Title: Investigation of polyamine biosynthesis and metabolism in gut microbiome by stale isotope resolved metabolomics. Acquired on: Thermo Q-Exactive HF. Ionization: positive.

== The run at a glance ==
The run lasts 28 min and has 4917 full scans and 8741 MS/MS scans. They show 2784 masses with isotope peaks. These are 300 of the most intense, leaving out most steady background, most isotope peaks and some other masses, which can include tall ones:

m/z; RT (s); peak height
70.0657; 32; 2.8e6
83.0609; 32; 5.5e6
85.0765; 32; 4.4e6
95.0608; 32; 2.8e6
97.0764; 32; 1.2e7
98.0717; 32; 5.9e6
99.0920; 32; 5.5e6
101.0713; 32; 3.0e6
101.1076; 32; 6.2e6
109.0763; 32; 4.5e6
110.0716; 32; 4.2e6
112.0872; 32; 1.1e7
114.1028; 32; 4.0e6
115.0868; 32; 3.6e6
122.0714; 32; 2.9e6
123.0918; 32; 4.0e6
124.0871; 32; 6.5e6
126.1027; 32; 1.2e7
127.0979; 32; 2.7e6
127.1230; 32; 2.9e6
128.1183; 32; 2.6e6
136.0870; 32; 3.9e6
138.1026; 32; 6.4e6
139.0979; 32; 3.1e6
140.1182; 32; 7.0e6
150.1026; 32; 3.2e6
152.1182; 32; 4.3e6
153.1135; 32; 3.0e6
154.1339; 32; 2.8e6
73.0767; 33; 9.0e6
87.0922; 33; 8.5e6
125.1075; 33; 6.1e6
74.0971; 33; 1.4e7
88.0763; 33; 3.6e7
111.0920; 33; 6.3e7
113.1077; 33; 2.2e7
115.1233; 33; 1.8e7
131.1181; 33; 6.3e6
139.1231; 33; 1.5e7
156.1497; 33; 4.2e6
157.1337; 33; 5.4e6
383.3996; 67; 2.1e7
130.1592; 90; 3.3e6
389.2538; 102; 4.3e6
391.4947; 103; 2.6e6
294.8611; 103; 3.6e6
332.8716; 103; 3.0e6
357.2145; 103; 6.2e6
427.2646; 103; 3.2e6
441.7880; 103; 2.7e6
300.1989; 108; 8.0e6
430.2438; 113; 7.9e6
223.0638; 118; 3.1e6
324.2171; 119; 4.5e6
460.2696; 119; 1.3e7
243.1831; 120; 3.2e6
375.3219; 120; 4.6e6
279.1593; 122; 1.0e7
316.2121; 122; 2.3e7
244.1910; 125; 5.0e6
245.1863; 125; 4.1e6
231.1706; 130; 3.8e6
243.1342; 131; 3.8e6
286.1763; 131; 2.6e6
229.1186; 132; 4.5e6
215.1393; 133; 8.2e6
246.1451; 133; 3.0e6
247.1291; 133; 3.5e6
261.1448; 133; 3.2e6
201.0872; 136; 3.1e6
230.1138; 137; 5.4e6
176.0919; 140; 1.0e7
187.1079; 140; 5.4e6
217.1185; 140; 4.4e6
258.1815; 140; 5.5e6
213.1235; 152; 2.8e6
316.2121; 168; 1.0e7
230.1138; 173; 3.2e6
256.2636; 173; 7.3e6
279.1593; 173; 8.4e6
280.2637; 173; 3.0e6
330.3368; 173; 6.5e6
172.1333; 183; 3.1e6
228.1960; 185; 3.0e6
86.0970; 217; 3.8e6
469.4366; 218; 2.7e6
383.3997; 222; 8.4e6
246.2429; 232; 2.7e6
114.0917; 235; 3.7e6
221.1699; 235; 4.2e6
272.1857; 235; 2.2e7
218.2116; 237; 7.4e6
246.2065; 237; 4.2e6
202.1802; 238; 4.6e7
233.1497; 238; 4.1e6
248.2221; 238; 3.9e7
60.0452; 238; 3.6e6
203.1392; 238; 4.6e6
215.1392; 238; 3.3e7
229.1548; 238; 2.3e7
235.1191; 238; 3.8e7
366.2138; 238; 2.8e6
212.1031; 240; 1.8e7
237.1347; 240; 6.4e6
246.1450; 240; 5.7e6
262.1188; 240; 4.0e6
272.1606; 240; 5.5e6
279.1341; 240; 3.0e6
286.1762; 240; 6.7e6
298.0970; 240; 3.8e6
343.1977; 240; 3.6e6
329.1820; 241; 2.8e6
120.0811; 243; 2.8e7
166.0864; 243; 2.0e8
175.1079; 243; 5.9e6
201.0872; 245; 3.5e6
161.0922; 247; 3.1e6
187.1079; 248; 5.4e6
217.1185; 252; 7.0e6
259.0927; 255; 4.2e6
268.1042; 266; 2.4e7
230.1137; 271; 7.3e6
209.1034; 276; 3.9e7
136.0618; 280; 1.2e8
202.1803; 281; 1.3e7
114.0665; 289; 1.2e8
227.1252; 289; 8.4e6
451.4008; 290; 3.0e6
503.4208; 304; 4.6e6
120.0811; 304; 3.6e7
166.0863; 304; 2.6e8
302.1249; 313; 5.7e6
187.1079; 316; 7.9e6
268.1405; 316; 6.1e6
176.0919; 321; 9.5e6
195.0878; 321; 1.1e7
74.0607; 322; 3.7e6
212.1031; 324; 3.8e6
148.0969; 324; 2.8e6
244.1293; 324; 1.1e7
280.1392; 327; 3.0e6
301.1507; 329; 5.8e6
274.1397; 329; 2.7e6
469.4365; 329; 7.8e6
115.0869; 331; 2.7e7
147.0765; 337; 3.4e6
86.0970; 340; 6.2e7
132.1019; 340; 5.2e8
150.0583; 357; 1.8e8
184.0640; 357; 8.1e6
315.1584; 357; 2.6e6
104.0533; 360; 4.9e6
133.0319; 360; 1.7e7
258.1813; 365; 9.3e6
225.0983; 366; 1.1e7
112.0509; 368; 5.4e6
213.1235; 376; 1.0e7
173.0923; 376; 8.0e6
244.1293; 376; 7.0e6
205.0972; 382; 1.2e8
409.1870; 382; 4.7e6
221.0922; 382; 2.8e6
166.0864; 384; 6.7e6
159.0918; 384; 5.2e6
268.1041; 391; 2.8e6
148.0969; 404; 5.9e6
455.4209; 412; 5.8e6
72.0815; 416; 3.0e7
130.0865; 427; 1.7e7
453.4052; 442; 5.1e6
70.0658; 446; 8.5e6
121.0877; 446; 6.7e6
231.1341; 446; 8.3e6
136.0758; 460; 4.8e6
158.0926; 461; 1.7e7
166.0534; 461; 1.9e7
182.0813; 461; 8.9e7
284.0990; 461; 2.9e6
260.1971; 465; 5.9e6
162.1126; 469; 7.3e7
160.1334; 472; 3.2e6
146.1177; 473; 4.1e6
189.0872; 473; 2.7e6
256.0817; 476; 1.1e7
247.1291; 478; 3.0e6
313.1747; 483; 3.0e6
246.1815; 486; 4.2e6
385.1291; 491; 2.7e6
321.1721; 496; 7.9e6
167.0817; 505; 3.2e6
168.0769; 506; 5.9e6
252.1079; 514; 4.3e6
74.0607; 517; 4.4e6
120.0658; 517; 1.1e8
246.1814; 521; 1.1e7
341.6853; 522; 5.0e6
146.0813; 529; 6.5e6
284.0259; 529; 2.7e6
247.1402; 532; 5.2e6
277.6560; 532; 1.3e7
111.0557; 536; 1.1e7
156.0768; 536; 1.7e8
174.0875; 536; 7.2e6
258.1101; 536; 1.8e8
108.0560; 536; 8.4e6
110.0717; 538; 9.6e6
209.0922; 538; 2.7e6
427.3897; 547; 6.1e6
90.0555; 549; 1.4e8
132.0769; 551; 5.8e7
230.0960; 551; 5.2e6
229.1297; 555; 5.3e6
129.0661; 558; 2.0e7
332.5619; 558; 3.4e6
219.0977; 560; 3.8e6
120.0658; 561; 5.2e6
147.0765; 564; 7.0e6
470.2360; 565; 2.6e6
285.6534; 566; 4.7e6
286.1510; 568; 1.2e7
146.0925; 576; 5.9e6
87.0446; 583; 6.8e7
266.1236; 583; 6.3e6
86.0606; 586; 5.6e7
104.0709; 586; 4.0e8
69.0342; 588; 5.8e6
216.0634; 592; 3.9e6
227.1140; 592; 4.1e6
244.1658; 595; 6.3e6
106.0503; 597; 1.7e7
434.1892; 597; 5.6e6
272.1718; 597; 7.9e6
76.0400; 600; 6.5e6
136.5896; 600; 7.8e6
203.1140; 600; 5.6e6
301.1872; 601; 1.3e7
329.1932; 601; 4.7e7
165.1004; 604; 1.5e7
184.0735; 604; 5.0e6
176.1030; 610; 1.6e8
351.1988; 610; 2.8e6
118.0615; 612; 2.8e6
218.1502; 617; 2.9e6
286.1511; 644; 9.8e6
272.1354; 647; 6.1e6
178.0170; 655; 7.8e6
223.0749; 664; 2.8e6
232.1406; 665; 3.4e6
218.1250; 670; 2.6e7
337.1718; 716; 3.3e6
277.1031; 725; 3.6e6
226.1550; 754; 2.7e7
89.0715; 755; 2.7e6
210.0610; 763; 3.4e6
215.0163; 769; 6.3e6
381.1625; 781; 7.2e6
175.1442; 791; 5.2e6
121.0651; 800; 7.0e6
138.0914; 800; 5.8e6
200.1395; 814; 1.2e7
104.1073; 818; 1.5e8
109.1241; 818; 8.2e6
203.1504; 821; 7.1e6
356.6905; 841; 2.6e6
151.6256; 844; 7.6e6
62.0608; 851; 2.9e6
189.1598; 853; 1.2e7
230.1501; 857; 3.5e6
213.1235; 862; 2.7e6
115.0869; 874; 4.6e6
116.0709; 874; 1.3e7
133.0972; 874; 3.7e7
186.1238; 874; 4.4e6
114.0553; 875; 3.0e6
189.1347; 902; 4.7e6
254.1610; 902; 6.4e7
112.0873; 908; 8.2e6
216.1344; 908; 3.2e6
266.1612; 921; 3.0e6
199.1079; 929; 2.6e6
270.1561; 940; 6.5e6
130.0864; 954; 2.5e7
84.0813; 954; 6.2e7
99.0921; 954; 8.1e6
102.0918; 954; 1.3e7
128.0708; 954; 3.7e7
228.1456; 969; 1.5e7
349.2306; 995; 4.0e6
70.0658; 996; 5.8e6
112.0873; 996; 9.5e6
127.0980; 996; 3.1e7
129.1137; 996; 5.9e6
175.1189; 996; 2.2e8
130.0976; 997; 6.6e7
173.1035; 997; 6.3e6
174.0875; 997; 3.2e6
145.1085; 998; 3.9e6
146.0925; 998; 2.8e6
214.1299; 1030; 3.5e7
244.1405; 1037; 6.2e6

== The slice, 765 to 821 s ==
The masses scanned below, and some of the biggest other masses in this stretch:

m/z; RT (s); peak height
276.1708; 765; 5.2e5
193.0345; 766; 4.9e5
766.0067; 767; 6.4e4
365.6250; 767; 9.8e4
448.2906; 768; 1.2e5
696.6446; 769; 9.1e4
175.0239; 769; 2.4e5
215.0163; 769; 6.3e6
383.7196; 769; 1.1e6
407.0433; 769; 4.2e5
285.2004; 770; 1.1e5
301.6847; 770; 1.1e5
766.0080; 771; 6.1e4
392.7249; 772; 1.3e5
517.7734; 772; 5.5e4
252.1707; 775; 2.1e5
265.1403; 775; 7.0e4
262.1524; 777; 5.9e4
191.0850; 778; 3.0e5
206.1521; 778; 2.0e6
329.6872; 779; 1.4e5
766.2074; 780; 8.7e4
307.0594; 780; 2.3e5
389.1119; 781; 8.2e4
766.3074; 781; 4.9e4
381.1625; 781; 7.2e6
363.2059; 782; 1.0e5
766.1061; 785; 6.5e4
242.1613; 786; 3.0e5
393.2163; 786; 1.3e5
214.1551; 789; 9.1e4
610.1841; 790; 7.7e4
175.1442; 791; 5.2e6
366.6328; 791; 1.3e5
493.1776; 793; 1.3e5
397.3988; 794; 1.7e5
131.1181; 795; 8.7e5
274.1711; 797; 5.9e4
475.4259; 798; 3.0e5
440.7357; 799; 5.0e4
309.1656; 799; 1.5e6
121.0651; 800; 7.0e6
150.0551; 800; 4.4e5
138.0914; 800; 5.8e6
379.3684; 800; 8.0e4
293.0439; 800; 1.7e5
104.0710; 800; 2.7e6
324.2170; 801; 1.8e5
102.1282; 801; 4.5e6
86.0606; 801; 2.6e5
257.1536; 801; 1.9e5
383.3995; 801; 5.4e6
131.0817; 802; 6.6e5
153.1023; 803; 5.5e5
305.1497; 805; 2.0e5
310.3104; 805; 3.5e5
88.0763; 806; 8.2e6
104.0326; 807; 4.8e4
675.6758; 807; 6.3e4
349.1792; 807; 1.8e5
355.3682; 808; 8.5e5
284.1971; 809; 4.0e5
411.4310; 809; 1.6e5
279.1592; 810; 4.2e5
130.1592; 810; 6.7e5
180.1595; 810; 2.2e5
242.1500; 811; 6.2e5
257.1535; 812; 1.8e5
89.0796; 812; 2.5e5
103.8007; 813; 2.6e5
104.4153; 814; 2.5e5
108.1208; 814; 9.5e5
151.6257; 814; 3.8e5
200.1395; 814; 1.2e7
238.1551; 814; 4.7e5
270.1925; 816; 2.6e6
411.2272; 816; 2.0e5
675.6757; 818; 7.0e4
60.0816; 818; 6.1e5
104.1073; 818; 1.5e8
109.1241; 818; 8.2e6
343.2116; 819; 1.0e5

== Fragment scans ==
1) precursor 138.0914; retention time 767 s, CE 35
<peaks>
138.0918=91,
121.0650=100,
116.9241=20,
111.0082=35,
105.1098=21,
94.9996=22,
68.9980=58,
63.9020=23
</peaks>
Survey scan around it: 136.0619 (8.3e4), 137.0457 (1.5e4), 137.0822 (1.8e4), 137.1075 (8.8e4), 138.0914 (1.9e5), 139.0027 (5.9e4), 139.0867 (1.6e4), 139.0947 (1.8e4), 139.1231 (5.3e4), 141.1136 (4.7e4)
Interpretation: The ion is C8H12NO+.

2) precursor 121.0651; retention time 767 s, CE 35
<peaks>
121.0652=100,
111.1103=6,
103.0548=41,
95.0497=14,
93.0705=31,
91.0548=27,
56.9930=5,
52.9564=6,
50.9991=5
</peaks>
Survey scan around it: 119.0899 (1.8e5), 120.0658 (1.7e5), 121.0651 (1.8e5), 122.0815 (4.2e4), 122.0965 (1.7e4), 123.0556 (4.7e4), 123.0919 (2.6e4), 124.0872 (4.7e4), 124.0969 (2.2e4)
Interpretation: Comes out with scan 1, whose fragments include this mass, so it may be a piece formed before the scan. Without that clue: The ion is C8H9O+.
Peak assignments: 121.0652 C8H9O+ (precursor); 103.0548 C8H7+ loss of H2O; 95.0497 C6H7O+ loss of C2H2; 93.0705 C7H9+ loss of CO; 91.0548 C7H7+ loss of CH2O

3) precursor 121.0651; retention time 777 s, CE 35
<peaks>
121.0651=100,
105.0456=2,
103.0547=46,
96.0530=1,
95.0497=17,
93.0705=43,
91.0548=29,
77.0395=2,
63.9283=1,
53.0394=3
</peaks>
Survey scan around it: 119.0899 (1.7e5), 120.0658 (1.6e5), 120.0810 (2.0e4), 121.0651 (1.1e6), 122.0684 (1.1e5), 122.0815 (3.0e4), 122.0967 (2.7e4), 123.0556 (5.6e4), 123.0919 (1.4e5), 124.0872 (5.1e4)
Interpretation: Elutes with scan 1, which has this ion among its fragments, so it may be a piece broken off in the ion source. Without that clue: The ion is C8H9O+.
Peak assignments: 121.0651 C8H9O+ (precursor); 103.0547 C8H7+ loss of H2O; 95.0497 C6H7O+ loss of C2H2; 93.0705 C7H9+ loss of CO; 91.0548 C7H7+ loss of CH2O; 53.0394 C4H5+ loss of C4H4O

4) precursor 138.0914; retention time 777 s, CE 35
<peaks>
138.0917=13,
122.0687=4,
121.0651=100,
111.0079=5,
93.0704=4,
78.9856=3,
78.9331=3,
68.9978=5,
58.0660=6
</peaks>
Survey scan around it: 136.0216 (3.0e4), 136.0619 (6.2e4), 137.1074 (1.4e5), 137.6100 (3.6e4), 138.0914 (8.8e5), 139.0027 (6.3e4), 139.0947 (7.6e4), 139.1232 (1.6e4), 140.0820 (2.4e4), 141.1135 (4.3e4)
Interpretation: The ion is C8H12NO+.
Peak assignments: 138.0917 C8H12NO+ (precursor); 121.0651 C8H9O+ loss of NH3; 93.0704 C7H9+ loss of CH3NO; 58.0660 C3H8N+ loss of C5H4O

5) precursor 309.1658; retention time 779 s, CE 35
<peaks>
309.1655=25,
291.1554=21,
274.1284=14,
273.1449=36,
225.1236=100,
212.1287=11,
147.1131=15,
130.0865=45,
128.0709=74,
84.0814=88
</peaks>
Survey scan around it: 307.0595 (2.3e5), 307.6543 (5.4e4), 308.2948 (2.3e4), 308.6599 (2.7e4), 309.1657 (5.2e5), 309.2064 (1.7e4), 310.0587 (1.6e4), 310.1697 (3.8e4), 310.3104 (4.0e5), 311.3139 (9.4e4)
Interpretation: Tentative: fructosyl-lysine (C12H24N2O7, [M+H]+), NC(CCCCNCC(=O)C(O)C(O)C(O)CO)C(=O)O, or a close isomer. Compound class: Organic acids and derivatives / Carboxylic acids and derivatives.
Peak assignments: 309.1655 C12H25N2O7+ (precursor); 291.1554 C12H23N2O6+ loss of H2O; 273.1449 C12H21N2O5+ loss of 2 H2O; 225.1236 C11H17N2O3+; 212.1287 C11H18NO3+; 147.1131 C6H15N2O2+ loss of C6H10O5; 130.0865 C6H12NO2+ loss of C6H13NO5; 128.0709 C6H10NO2+ loss of C6H15NO5; 84.0814 C5H10N+

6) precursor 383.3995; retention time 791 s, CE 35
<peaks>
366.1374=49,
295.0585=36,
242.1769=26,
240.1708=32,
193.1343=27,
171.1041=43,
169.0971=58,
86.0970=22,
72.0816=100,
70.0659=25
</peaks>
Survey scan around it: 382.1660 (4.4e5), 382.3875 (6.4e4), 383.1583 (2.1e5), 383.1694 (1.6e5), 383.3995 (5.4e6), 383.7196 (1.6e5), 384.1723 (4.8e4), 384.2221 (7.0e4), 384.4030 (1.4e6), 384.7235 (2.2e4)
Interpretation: Tentative composition C24H51N2O+. Another ion of the same compound would help confirm this.

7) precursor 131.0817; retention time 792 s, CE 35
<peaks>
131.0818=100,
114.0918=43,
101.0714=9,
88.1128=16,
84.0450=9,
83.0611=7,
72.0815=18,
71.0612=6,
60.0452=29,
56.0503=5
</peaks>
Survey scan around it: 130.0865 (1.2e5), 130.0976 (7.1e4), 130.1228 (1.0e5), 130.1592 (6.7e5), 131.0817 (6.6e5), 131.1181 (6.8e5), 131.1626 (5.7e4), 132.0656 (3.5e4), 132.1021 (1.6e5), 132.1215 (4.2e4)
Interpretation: Ion C5H11N2O2+, likely [M+H]+ of C5H10N2O2; structure open. The spectrum may be mixed.
Peak assignments: 131.0818 C5H11N2O2+ (precursor); 101.0714 C4H9N2O+ loss of CH2O; 84.0450 C4H6NO+ loss of CH5NO; 83.0611 C4H7N2+ loss of CH4O2; 72.0815 C4H10N+ loss of CHNO2; 71.0612 C3H7N2+ loss of C2H4O2; 60.0452 C2H6NO+ loss of C3H5NO; 56.0503 C3H6N+ loss of C2H5NO2

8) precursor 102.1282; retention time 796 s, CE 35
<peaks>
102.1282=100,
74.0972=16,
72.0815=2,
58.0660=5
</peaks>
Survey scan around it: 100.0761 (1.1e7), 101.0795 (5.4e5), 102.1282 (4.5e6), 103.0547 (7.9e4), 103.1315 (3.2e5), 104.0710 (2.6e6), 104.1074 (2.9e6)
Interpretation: Tentatively Triethylamine, CCN(CC)CC (C6H15N, [M+H]+). Likely class: Organonitrogen compounds.
Peak assignments: 102.1282 C6H16N+ (precursor); 74.0972 C4H12N+ loss of C2H4; 72.0815 C4H10N+ loss of C2H6; 58.0660 C3H8N+ loss of C3H8
Chance of each structure for C6H15N [M+H]+: Triethylamine, CCN(CC)CC: 55%; something else: 45%

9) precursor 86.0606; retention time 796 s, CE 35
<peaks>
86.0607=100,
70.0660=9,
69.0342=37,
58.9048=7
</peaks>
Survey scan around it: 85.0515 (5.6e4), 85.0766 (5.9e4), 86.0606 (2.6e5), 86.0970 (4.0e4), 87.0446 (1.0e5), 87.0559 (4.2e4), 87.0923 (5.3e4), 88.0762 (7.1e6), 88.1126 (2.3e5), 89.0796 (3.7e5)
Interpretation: Tentative composition C4H8NO+.
Peak assignments: 86.0607 C4H8NO+ (precursor); 69.0342 C4H5O+ loss of NH3

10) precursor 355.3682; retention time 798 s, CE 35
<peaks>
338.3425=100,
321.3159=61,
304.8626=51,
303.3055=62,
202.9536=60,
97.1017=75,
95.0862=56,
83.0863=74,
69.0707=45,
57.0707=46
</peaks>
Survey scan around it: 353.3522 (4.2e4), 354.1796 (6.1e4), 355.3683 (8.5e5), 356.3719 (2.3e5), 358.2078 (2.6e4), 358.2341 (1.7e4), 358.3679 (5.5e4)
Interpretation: Ion C22H47N2O+, likely [M+NH4]+ of C22H43NO; structure open.
Peak assignments: 338.3425 C22H44NO+ loss of NH3; 97.1017 C7H13+; 95.0862 C7H11+; 83.0863 C6H11+; 69.0707 C5H9+; 57.0707 C4H9+

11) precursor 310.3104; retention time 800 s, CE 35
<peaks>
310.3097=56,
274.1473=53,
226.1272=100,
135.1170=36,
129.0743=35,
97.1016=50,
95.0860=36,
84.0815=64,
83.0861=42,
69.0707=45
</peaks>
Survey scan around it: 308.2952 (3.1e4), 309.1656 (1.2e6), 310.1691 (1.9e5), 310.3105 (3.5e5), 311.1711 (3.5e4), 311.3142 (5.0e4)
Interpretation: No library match. No formula scored well. By mass alone: 97.1016 C7H13+, 95.0860 C7H11+, 84.0815 C5H10N+, 83.0861 C6H11+. Often a marker: 84.0815 (lysine or pipecolate immonium); isomers are possible.

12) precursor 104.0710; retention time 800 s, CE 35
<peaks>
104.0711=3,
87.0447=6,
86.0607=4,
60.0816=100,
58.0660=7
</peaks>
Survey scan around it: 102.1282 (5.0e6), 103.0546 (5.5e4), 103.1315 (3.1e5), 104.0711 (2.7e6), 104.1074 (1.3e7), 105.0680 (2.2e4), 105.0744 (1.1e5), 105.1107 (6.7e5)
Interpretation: Ion C4H10NO2+, likely [M+H]+ of C4H9NO2; structure open. The spectrum may be mixed.
Peak assignments: 104.0711 C4H10NO2+ (precursor); 87.0447 C4H7O2+ loss of NH3; 60.0816 C3H10N+ loss of CO2; 58.0660 C3H8N+ loss of CH2O2

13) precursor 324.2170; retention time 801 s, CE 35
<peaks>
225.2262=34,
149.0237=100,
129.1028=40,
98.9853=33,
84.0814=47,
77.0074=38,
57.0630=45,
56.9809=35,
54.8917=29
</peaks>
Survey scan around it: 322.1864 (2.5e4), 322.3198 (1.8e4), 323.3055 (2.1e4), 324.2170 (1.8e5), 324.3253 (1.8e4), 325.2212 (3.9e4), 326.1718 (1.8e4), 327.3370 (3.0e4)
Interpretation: Tentative composition C18H30NO4+. Much of the strong signal is not assigned to this ion.

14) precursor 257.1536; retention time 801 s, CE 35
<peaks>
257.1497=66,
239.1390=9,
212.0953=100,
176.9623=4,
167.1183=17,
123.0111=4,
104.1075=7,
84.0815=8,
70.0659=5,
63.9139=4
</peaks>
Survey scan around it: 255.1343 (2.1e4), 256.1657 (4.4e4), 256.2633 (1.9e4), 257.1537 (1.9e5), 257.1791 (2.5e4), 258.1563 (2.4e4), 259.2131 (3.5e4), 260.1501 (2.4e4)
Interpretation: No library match. No formula scored well. Losses from the precursor: C2H7N to 212.0953. By mass alone: 104.1075 C5H14NO+, 84.0815 C5H10N+, 70.0659 C4H8N+.

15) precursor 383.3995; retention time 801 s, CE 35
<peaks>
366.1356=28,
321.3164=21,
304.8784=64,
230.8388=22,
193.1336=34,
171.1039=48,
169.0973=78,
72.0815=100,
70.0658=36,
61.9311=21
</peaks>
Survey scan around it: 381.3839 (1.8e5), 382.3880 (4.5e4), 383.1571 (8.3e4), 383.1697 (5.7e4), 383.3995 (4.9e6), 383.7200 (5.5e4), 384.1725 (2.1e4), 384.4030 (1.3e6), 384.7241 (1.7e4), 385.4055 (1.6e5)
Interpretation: Tentative composition C24H51N2O+. This scan alone may not settle the call. Much of the strong signal is not assigned to this ion.

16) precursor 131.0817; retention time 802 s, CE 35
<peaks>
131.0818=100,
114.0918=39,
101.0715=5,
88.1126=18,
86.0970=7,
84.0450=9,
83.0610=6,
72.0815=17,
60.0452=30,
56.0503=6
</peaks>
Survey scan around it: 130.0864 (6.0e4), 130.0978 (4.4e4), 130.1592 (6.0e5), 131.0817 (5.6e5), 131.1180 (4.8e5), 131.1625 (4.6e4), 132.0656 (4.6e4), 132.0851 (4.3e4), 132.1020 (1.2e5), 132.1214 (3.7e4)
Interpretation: Ion C5H11N2O2+, likely [M+H]+ of C5H10N2O2; structure open.
Peak assignments: 131.0818 C5H11N2O2+ (precursor); 101.0715 C4H9N2O+ loss of CH2O; 84.0450 C4H6NO+ loss of CH5NO; 83.0610 C4H7N2+ loss of CH4O2; 72.0815 C4H10N+ loss of CHNO2; 60.0452 C2H6NO+ loss of C3H5NO; 56.0503 C3H6N+ loss of C2H5NO2

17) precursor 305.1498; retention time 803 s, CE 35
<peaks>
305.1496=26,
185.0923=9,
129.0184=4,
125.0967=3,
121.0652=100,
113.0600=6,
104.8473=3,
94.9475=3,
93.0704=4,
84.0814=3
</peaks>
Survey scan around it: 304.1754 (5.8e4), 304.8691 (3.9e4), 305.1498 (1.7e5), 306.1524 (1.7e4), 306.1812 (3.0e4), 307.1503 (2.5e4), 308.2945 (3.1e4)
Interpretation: Tentative composition C16H21N2O4+.
Peak assignments: 305.1496 C16H21N2O4+ (precursor); 185.0923 C8H13N2O3+ loss of C8H8O; 129.0184 C5H5O4+ loss of C11H16N2; 121.0652 C8H9O+ loss of C8H12N2O3; 113.0600 C6H9O2+ loss of C10H12N2O2; 93.0704 C7H9+

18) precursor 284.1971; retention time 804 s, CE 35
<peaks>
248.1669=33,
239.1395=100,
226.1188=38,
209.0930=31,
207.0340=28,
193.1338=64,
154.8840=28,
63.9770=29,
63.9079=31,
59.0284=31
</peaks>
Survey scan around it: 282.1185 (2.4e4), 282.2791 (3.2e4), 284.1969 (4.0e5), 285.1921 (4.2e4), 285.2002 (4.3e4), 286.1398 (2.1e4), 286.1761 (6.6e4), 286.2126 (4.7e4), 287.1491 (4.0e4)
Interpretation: Tentative composition C14H26N3O3+. This scan alone may not settle the call.

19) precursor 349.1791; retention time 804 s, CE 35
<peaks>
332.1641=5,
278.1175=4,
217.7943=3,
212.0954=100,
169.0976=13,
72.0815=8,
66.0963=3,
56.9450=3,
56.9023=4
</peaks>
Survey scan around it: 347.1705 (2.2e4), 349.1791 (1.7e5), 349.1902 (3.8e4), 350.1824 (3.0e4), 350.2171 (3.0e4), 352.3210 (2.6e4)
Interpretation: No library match. Candidate ion formulas, none certain: C15H29N2O5S+ 0.54. Top candidate: [M+H]+ of C15H28N2O5S. Under C15H29N2O5S+: peaks explained: 212.0954 C7H18NO4S+, 169.0976 C8H13N2O2+, 72.0815 C4H10N+.

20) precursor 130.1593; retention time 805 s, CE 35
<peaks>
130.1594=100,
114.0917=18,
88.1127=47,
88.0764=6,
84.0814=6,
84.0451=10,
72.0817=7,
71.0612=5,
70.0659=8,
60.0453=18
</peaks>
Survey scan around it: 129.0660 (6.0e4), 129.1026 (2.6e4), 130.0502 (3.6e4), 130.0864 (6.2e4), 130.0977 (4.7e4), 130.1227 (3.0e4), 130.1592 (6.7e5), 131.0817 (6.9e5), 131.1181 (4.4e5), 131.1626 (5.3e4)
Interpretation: The ion is C8H20N+.

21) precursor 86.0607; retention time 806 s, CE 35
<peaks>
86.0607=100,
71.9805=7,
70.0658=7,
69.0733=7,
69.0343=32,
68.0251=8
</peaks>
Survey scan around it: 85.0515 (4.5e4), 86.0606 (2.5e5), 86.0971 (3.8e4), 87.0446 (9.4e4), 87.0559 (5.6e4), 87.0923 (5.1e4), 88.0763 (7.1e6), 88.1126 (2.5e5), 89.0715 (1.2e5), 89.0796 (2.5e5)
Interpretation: Tentative composition C4H8NO+.
Peak assignments: 86.0607 C4H8NO+ (precursor); 69.0343 C4H5O+ loss of NH3

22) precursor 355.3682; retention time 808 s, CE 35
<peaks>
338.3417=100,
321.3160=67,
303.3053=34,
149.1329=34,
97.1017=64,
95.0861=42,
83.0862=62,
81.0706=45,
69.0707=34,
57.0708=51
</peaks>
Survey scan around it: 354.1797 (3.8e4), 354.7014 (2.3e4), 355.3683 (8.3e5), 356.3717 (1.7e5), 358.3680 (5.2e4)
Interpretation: The ion is C22H47N2O+.
Peak assignments: 149.1329 C11H17+; 97.1017 C7H13+; 95.0861 C7H11+; 83.0862 C6H11+; 81.0706 C6H9+; 69.0707 C5H9+; 57.0708 C4H9+

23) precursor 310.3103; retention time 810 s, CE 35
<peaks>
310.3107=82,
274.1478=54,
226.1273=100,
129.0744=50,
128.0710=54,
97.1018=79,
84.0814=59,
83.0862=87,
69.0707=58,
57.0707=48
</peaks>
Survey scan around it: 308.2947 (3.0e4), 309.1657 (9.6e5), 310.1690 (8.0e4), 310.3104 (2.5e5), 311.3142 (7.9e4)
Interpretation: The ion is C20H40NO+.
Peak assignments: 310.3107 C20H40NO+ (precursor); 97.1018 C7H13+; 84.0814 C5H10N+; 83.0862 C6H11+; 69.0707 C5H9+; 57.0707 C4H9+

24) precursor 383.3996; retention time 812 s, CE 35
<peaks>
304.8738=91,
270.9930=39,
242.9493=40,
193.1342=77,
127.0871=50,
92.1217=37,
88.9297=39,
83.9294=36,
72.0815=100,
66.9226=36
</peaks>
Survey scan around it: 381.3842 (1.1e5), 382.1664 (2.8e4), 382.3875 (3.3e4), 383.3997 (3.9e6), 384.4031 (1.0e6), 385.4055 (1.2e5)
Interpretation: Tentative composition C24H51N2O+. This scan alone may not settle the call. Much of the strong signal is not assigned to this ion.

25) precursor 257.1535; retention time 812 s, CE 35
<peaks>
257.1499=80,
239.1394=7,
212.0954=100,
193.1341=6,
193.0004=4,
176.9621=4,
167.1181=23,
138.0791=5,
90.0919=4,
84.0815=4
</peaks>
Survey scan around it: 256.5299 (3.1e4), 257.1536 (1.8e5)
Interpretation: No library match. No formula scored well. Losses from the precursor: C2H7N to 212.0954.

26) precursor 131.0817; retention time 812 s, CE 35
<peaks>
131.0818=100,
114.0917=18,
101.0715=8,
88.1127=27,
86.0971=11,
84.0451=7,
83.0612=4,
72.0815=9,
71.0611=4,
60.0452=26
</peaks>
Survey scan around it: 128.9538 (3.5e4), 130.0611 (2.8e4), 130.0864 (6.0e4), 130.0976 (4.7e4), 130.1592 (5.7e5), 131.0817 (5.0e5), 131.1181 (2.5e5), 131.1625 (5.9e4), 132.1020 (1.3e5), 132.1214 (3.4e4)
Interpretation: The ion is C5H11N2O2+.

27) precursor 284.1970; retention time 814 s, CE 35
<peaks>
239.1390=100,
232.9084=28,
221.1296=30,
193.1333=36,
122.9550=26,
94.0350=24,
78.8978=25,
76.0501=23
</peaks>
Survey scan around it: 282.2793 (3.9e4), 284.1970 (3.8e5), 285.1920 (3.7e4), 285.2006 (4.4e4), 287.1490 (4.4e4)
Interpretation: Tentative composition C14H26N3O3+.
Peak assignments: 239.1390 C12H19N2O3+ loss of C2H7N; 221.1296 C12H17N2O2+; 193.1333 C11H17N2O+ loss of C3H9NO2

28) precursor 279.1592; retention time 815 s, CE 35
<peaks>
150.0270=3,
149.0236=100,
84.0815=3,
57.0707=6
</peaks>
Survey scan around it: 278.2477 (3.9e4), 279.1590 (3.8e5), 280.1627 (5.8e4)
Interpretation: Ion C16H23O4+, likely [M+H]+ of C16H22O4; structure open. Likely class: Benzene and substituted derivatives.
Peak assignments: 149.0236 C8H5O3+ loss of C8H18O; 57.0707 C4H9+

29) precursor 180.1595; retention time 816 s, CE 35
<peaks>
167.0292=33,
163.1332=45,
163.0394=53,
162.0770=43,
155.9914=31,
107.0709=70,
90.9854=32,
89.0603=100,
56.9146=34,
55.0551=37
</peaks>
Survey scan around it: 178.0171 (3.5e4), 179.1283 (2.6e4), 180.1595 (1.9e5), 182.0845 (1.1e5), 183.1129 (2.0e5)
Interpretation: The ion is C8H22NO3+.

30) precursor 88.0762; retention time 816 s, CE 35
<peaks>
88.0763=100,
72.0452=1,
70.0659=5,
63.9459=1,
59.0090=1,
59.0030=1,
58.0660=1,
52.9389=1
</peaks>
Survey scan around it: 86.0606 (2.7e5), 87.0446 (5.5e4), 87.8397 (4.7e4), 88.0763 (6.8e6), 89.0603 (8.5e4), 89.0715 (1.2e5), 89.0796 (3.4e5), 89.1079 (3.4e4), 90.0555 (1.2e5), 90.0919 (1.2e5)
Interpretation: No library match. No formula scored well. Losses from the precursor: H2O to 70.0659, CH2O to 58.0660. By mass alone: 72.0452 C3H6NO+, 70.0659 C4H8N+. Often a marker: 70.0659 (proline immonium); isomers are possible.

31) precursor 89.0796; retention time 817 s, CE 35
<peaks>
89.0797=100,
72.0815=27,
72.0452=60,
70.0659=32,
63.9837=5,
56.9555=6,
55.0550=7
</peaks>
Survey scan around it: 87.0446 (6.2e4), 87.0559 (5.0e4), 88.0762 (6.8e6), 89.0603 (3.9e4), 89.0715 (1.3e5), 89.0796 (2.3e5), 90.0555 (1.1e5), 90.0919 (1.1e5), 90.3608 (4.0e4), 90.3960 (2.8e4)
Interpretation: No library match. No formula scored well.

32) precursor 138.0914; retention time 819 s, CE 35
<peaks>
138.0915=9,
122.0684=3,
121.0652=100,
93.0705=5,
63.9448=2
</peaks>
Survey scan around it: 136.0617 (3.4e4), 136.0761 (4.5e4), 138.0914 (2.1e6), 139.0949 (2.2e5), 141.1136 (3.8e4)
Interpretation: The ion is C8H12NO+. Likely class: Benzene and substituted derivatives. This scan alone may not settle the call.
Peak assignments: 138.0915 C8H12NO+ (precursor); 121.0652 C8H9O+ loss of NH3; 93.0705 C7H9+ loss of CH3NO

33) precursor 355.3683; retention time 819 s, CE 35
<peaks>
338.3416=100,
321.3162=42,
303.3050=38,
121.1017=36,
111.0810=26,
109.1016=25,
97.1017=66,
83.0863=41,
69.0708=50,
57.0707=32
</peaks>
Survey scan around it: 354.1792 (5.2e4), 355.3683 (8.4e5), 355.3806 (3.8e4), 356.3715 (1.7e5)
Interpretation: The ion is C22H47N2O+.
Peak assignments: 121.1017 C9H13+; 111.0810 C7H11O+; 109.1016 C8H13+; 97.1017 C7H13+; 83.0863 C6H11+; 69.0708 C5H9+; 57.0707 C4H9+

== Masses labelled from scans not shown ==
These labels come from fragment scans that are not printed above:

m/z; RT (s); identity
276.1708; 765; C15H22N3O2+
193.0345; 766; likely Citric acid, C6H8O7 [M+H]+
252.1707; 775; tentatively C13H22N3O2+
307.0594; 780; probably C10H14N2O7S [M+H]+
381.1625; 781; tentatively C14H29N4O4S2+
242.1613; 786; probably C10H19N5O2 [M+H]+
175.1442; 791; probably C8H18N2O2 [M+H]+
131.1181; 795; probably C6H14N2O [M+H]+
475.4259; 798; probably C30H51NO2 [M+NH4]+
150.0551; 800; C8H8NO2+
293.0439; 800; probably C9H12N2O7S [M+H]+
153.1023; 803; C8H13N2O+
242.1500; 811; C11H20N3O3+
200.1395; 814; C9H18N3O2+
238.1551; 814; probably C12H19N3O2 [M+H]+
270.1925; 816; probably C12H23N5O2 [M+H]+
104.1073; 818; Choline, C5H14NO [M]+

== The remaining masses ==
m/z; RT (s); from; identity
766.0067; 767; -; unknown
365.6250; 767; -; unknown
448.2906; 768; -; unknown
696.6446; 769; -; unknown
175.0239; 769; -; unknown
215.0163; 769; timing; probably [M+Na]+ of the molecule that gives 193.0345 (likely Citric acid)
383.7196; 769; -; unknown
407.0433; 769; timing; probably [2M+Na]+ of the molecule that gives 193.0345 (likely Citric acid)
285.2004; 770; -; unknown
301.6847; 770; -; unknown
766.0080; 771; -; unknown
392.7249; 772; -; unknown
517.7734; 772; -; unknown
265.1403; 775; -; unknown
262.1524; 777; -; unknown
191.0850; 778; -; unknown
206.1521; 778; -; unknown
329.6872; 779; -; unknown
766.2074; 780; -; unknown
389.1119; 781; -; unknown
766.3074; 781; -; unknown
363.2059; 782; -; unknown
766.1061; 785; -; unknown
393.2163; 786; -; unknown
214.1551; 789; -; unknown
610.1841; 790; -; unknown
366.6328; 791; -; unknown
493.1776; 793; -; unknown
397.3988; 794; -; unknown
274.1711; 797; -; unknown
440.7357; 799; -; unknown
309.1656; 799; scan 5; tentatively fructosyl-lysine or an isomer, C12H24N2O7 [M+H]+
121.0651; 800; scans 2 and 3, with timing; C8H9O+, probably an in-source fragment of the molecule that gives 138.0914 (C8H12NO+)
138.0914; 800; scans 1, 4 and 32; probably C8H12NO+
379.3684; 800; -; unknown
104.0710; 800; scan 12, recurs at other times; probably C4H9NO2 [M+H]+ (the spectrum may be mixed) (perhaps background, or a peak's tail)
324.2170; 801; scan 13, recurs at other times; tentatively C18H30NO4+ (the spectrum may be mixed) (perhaps background, or a peak's tail)
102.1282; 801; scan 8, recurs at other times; tentatively Triethylamine, C6H15N [M+H]+, usually a lab contaminant (perhaps background, or a peak's tail)
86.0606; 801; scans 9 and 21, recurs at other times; tentatively C4H8NO+ (perhaps background, or a peak's tail)
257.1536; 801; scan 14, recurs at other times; unknown (perhaps background, or a peak's tail)
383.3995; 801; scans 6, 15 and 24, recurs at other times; tentatively C24H51N2O+ (perhaps background, or a peak's tail)
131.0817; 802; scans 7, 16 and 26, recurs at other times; probably C5H10N2O2 [M+H]+ (the spectrum may be mixed) (perhaps background, or a peak's tail)
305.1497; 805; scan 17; tentatively C16H21N2O4+
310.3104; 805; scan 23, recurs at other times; C20H40NO+ (perhaps background, or a peak's tail)
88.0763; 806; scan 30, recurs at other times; unknown (perhaps background, or a peak's tail)
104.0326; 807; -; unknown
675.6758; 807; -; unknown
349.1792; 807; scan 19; unknown
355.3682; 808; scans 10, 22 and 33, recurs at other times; probably C22H43NO [M+NH4]+ (perhaps background, or a peak's tail)
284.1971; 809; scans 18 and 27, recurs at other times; tentatively C14H26N3O3+ (perhaps background, or a peak's tail)
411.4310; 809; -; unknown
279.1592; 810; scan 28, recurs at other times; probably C16H22O4 [M+H]+ (perhaps background, or a peak's tail)
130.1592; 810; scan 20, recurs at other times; probably C8H20N+ (perhaps background, or a peak's tail)
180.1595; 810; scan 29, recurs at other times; probably C8H22NO3+ (perhaps background, or a peak's tail)
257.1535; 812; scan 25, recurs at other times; unknown (perhaps background, or a peak's tail)
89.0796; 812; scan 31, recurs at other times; unknown (perhaps background, or a peak's tail)
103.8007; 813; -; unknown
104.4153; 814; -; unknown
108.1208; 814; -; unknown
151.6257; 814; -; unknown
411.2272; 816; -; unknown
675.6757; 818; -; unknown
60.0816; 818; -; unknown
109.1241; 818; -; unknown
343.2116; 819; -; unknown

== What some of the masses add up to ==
- At 766 s, 3 masses probably come from one molecule, likely Citric acid (C6H8O7): 193.0345 [M+H]+, 215.0163 [M+Na]+ and 407.0433 [2M+Na]+.